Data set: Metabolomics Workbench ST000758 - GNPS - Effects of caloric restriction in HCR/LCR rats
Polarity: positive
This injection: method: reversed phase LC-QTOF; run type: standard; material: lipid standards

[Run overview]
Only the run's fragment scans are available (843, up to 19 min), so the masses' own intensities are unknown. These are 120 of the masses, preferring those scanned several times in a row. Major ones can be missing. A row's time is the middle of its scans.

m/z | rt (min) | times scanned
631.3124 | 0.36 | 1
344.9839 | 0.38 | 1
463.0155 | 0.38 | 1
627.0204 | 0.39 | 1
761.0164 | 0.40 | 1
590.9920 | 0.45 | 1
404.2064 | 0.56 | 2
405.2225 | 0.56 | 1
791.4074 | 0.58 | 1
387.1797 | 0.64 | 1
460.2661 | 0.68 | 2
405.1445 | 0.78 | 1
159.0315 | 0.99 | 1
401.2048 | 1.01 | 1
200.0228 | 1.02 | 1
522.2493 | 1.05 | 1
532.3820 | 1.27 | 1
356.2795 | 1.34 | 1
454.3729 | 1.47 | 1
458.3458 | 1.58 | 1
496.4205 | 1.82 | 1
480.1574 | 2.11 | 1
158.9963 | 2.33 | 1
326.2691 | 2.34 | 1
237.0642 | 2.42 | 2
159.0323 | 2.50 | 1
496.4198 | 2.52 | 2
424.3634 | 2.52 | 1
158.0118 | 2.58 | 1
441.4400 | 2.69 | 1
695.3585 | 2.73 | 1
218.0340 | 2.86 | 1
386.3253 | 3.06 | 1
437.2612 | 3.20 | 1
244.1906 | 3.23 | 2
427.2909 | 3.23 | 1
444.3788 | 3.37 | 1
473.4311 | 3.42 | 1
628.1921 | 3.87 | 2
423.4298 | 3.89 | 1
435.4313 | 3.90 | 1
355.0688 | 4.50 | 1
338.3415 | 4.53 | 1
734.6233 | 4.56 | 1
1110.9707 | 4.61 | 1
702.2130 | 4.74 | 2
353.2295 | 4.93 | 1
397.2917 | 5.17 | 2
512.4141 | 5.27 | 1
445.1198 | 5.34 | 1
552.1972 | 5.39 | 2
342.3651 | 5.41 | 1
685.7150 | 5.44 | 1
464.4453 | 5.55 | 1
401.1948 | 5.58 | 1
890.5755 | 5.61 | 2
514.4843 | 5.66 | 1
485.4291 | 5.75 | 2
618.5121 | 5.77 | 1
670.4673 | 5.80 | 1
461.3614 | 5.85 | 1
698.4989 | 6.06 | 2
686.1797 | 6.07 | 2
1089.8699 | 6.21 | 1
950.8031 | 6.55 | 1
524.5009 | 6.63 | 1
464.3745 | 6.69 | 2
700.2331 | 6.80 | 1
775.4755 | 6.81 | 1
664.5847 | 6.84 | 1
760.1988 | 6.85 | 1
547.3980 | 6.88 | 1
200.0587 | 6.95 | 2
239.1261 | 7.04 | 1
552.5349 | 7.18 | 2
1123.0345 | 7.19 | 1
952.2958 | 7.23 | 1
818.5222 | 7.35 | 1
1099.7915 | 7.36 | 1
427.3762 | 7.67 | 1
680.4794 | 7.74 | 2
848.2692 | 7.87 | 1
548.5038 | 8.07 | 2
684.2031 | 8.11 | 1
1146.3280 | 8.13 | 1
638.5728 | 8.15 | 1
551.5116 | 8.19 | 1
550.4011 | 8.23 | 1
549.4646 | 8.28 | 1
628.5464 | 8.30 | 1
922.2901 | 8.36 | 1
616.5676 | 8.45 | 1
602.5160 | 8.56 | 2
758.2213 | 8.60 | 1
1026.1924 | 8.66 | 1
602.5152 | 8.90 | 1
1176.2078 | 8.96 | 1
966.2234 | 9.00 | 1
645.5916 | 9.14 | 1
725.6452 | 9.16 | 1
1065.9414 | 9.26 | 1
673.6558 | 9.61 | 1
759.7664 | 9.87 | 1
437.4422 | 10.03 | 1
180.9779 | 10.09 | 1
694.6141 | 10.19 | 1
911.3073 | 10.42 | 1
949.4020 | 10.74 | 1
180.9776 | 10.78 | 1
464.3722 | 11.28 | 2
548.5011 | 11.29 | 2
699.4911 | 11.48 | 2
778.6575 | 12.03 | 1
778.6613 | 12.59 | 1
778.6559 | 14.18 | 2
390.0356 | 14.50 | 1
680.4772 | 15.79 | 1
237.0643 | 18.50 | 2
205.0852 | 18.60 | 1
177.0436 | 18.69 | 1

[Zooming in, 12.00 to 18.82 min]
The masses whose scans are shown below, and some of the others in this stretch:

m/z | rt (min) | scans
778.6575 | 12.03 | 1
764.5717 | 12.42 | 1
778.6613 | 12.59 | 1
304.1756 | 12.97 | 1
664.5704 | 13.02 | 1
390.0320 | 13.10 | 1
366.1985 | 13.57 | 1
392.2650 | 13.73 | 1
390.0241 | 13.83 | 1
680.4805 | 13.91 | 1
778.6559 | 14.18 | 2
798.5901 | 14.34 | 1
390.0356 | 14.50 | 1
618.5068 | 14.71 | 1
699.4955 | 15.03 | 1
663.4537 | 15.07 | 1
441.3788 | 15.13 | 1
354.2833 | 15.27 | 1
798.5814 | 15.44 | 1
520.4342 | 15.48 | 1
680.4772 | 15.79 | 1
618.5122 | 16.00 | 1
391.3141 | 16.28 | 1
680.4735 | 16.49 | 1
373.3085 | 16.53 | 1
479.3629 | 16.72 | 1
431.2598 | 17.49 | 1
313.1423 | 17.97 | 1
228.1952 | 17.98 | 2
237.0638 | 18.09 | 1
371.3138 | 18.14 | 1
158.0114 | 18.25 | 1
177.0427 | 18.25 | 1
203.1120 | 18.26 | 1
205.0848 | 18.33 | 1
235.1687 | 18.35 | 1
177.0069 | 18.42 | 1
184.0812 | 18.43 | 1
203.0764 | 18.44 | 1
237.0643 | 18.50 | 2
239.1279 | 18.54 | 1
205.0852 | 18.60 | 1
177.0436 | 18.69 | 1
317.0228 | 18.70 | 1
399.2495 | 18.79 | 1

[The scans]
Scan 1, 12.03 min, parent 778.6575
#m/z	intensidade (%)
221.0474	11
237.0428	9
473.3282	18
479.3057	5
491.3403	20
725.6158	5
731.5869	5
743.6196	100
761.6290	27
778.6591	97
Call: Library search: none. No formula scored well. Precursor loses NH3 to 761.6290, H2O + NH3 to 743.6196.

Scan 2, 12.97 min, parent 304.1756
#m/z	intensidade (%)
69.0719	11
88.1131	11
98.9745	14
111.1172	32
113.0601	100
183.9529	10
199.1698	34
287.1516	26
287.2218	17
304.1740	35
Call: Tentatively C=C(C)C(=O)OCCOCCOCCOC(=O)C(=C)C or a related isomer (C14H22O6, [M+NH4]+).
Peaks: 304.1740 precursor | 199.1698 C12H23O2+ | 113.0601 C6H9O2+ | 111.1172 C8H15+
Possible structures for C14H22O6 [M+NH4]+ (probability): 0.38 C=C(C)C(=O)OCCOCCOCCOC(=O)C(=C)C | 0.62 something else

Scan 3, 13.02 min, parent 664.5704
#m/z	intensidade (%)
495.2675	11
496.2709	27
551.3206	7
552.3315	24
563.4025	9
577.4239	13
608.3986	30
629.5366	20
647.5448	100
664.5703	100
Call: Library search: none. No formula scored well. Precursor loses NH3 to 647.5448, H2O + NH3 to 629.5366.

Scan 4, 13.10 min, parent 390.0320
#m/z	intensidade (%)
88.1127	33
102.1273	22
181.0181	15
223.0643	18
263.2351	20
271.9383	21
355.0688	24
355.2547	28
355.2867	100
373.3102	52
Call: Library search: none. No formula scored well. Fragments with one fitting formula: 102.1273 C6H16N+, 88.1127 C5H14N+.

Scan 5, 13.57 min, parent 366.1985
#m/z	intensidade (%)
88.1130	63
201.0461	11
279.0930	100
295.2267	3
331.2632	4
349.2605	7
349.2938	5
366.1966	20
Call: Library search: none. Tentative formulas, best first: C24H29ClN+ 0.32. Fragments with one fitting formula: 88.1130 C5H14N+.

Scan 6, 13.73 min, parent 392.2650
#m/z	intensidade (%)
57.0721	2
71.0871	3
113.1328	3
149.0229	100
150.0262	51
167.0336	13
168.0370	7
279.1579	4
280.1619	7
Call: Tentative composition C19H38NO7+. This spectrum alone may not be enough to confirm it.
Peaks: 167.0336 C8H7O4+ | 149.0229 C8H5O3+

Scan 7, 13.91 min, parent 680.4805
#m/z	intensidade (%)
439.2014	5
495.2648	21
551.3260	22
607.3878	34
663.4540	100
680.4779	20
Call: Tentatively Tris(2,4-di-tert-butylphenyl)phosphate, CC(C)(C)c1ccc(OP(=O)(Oc2ccc(C(C)(C)C)cc2C(C)(C)C)Oc2ccc(C(C)(C)C)cc2C(C)(C)C)c(C(C)(C)C)c1 (C42H63O4P, [M+NH4]+). Likely class: Organic phosphoric acids and derivatives.
Peaks: 680.4779 precursor | 663.4540 C42H64O4P+ loss of NH3 | 607.3878 C38H56O4P+ loss of C4H11N | 551.3260 C34H48O4P+ | 495.2648 C30H40O4P+ | 439.2014 C26H32O4P+
Possible structures for C42H63O4P [M+NH4]+ (probability): 0.52 Tris(2,4-di-tert-butylphenyl)phosphate, CC(C)(C)c1ccc(OP(=O)(Oc2ccc(C(C)(C)C)cc2C(C)(C)C)Oc2ccc(C(C)(C)C)cc2C(C)(C)C)c(C(C)(C)C)c1 | 0.48 something else

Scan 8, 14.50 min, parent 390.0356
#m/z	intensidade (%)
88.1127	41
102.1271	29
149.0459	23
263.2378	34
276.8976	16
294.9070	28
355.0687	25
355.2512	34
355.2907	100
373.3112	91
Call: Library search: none. No formula scored well. Fragments with one fitting formula: 102.1271 C6H16N+, 88.1127 C5H14N+.

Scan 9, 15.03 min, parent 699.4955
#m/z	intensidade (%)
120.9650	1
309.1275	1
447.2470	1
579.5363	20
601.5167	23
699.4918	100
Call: C37H73NaO8P+; most likely C37H73O8P as [M+Na]+. No structure assigned. Likely class: Glycerophospholipids. A better scan would help confirm this.
Peaks: 699.4918 precursor | 601.5167 C37H70NaO4+ loss of H3PO4

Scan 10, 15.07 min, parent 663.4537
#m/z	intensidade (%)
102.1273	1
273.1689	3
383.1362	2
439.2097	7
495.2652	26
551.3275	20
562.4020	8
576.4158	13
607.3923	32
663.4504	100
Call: C42H63O4P, [M+H]+: Tris(2,4-di-tert-butylphenyl)phosphate or an isomer (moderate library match). CC(C)(C)c1ccc(OP(=O)(Oc2ccc(C(C)(C)C)cc2C(C)(C)C)Oc2ccc(C(C)(C)C)cc2C(C)(C)C)c(C(C)(C)C)c1. Belongs to Organic acids and derivatives > Organic phosphoric acids and derivatives.
Peaks: 663.4504 precursor | 607.3923 C38H56O4P+ loss of C4H8 | 551.3275 C34H48O4P+ | 495.2652 C30H40O4P+

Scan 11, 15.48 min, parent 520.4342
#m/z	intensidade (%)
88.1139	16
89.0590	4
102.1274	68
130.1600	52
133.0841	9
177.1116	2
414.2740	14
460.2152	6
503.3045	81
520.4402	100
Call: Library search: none. No formula scored well. Fragments with one fitting formula: 130.1600 C8H20N+, 102.1274 C6H16N+.

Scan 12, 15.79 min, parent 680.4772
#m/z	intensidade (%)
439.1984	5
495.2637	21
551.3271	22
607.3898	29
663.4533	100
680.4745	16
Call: [M+NH4]+ of C42H63O4P; probably Tris(2,4-di-tert-butylphenyl)phosphate, CC(C)(C)c1ccc(OP(=O)(Oc2ccc(C(C)(C)C)cc2C(C)(C)C)Oc2ccc(C(C)(C)C)cc2C(C)(C)C)c(C(C)(C)C)c1 or a near isomer. Likely class: Organic phosphoric acids and derivatives.
Peaks: 680.4745 precursor | 663.4533 C42H64O4P+ loss of NH3 | 607.3898 C38H56O4P+ loss of C4H11N | 551.3271 C34H48O4P+ | 495.2637 C30H40O4P+
Possible structures for C42H63O4P [M+NH4]+ (probability): 0.36 Tris(2,4-di-tert-butylphenyl)phosphate, CC(C)(C)c1ccc(OP(=O)(Oc2ccc(C(C)(C)C)cc2C(C)(C)C)Oc2ccc(C(C)(C)C)cc2C(C)(C)C)c(C(C)(C)C)c1 | 0.04 tris(3,5-ditert-butylphenyl) phosphate, CC(C)(C)c1cc(OP(=O)(Oc2cc(C(C)(C)C)cc(C(C)(C)C)c2)Oc2cc(C(C)(C)C)cc(C(C)(C)C)c2)cc(C(C)(C)C)c1 | 0.60 something else

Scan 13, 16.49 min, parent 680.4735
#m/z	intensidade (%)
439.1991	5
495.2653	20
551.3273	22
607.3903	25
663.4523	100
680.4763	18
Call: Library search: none. Tentative formulas, best first: C35H70NO9S+ 0.17.

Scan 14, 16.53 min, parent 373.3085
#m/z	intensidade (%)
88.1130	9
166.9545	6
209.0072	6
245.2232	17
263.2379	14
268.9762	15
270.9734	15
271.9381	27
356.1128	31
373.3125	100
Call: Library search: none. No formula scored well. Fragments with one fitting formula: 88.1130 C5H14N+.

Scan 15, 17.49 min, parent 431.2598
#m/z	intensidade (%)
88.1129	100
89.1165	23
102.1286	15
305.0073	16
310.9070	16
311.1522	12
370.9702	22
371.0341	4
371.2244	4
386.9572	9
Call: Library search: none. No formula scored well. Fragments with one fitting formula: 102.1286 C6H16N+, 88.1129 C5H14N+.

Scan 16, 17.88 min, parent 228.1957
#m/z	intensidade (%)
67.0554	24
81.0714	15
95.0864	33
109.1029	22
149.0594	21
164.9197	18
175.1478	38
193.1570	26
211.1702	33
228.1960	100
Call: C13H26NO2+; most likely C13H25NO2 as [M+H]+. No structure assigned.

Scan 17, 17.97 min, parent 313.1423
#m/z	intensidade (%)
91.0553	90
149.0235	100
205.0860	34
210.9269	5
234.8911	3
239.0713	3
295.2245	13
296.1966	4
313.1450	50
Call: [M+H]+ of C19H20O4; probably Benzyl butyl phthalate, CCCCOC(=O)c1ccccc1C(=O)OCc1ccccc1 or a near isomer. Likely class: Benzene and substituted derivatives.
Peaks: 313.1450 precursor | 205.0860 C12H13O3+ | 149.0235 C8H5O3+ | 91.0553 C7H7+
Possible structures for C19H20O4 [M+H]+ (probability): 0.45 Benzyl butyl phthalate, CCCCOC(=O)c1ccccc1C(=O)OCc1ccccc1 | 0.55 something else

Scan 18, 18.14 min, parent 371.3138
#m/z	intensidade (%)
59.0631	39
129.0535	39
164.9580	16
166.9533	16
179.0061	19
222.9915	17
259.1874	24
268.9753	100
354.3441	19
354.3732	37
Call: Tentative composition C22H43O4+. A better scan would help confirm this.

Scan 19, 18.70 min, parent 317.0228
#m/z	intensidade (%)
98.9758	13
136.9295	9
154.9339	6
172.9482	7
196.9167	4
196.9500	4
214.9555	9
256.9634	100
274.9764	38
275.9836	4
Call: Likely inorganic or metal-containing ion.

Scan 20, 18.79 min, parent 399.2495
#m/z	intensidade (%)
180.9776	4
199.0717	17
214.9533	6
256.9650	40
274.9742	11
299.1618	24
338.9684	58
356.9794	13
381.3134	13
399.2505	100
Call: Tentative composition C18H40O7P+.

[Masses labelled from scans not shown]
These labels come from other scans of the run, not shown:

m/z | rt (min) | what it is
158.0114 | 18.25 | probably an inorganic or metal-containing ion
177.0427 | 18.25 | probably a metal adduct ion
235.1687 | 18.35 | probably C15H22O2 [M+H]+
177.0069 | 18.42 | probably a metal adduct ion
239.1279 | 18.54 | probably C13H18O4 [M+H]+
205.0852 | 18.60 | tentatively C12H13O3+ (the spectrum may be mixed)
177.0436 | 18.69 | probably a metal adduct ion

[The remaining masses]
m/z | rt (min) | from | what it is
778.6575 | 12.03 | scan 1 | not assigned
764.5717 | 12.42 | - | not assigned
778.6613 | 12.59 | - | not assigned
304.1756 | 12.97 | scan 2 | tentatively C=C(C)C(=O)OCCOCCOCCOC(=O)C(=C)C or an isomer, C14H22O6 [M+NH4]+, usually a lab contaminant
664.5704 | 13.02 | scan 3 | not assigned
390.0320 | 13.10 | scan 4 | not assigned
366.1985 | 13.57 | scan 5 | not assigned
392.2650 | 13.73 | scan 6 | tentatively C19H38NO7+
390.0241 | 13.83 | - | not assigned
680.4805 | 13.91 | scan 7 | tentatively Tris(2,4-di-tert-butylphenyl)phosphate, C42H63O4P [M+NH4]+, usually a lab contaminant
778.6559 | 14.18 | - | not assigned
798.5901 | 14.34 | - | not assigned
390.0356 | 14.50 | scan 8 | not assigned
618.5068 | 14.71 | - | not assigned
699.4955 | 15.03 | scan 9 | probably C37H73O8P [M+Na]+
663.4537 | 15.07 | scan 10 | tentatively Tris(2,4-di-tert-butylphenyl)phosphate or an isomer, C42H63O4P [M+H]+, usually a lab contaminant
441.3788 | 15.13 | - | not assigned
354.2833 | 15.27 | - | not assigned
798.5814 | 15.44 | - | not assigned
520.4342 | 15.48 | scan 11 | not assigned
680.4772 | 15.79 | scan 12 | likely Tris(2,4-di-tert-butylphenyl)phosphate or an isomer, C42H63O4P [M+NH4]+, usually a lab contaminant
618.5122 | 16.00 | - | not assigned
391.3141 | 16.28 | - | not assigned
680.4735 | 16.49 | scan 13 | not assigned
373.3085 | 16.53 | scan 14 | not assigned
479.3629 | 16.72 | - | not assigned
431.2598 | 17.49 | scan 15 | not assigned
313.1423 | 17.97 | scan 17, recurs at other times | likely Benzyl butyl phthalate or an isomer, C19H20O4 [M+H]+, usually a lab contaminant (perhaps background, or a peak's tail)
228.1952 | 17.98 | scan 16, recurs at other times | probably C13H25NO2 [M+H]+ (perhaps background, or a peak's tail)
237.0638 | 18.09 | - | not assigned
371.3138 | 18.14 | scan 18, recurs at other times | tentatively C22H43O4+ (perhaps background, or a peak's tail)
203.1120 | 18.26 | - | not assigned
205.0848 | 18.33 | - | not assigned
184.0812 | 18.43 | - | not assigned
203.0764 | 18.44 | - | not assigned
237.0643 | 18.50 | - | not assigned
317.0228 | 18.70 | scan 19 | probably an inorganic or metal-containing ion
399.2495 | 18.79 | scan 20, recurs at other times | tentatively C18H40O7P+ (perhaps background, or a peak's tail)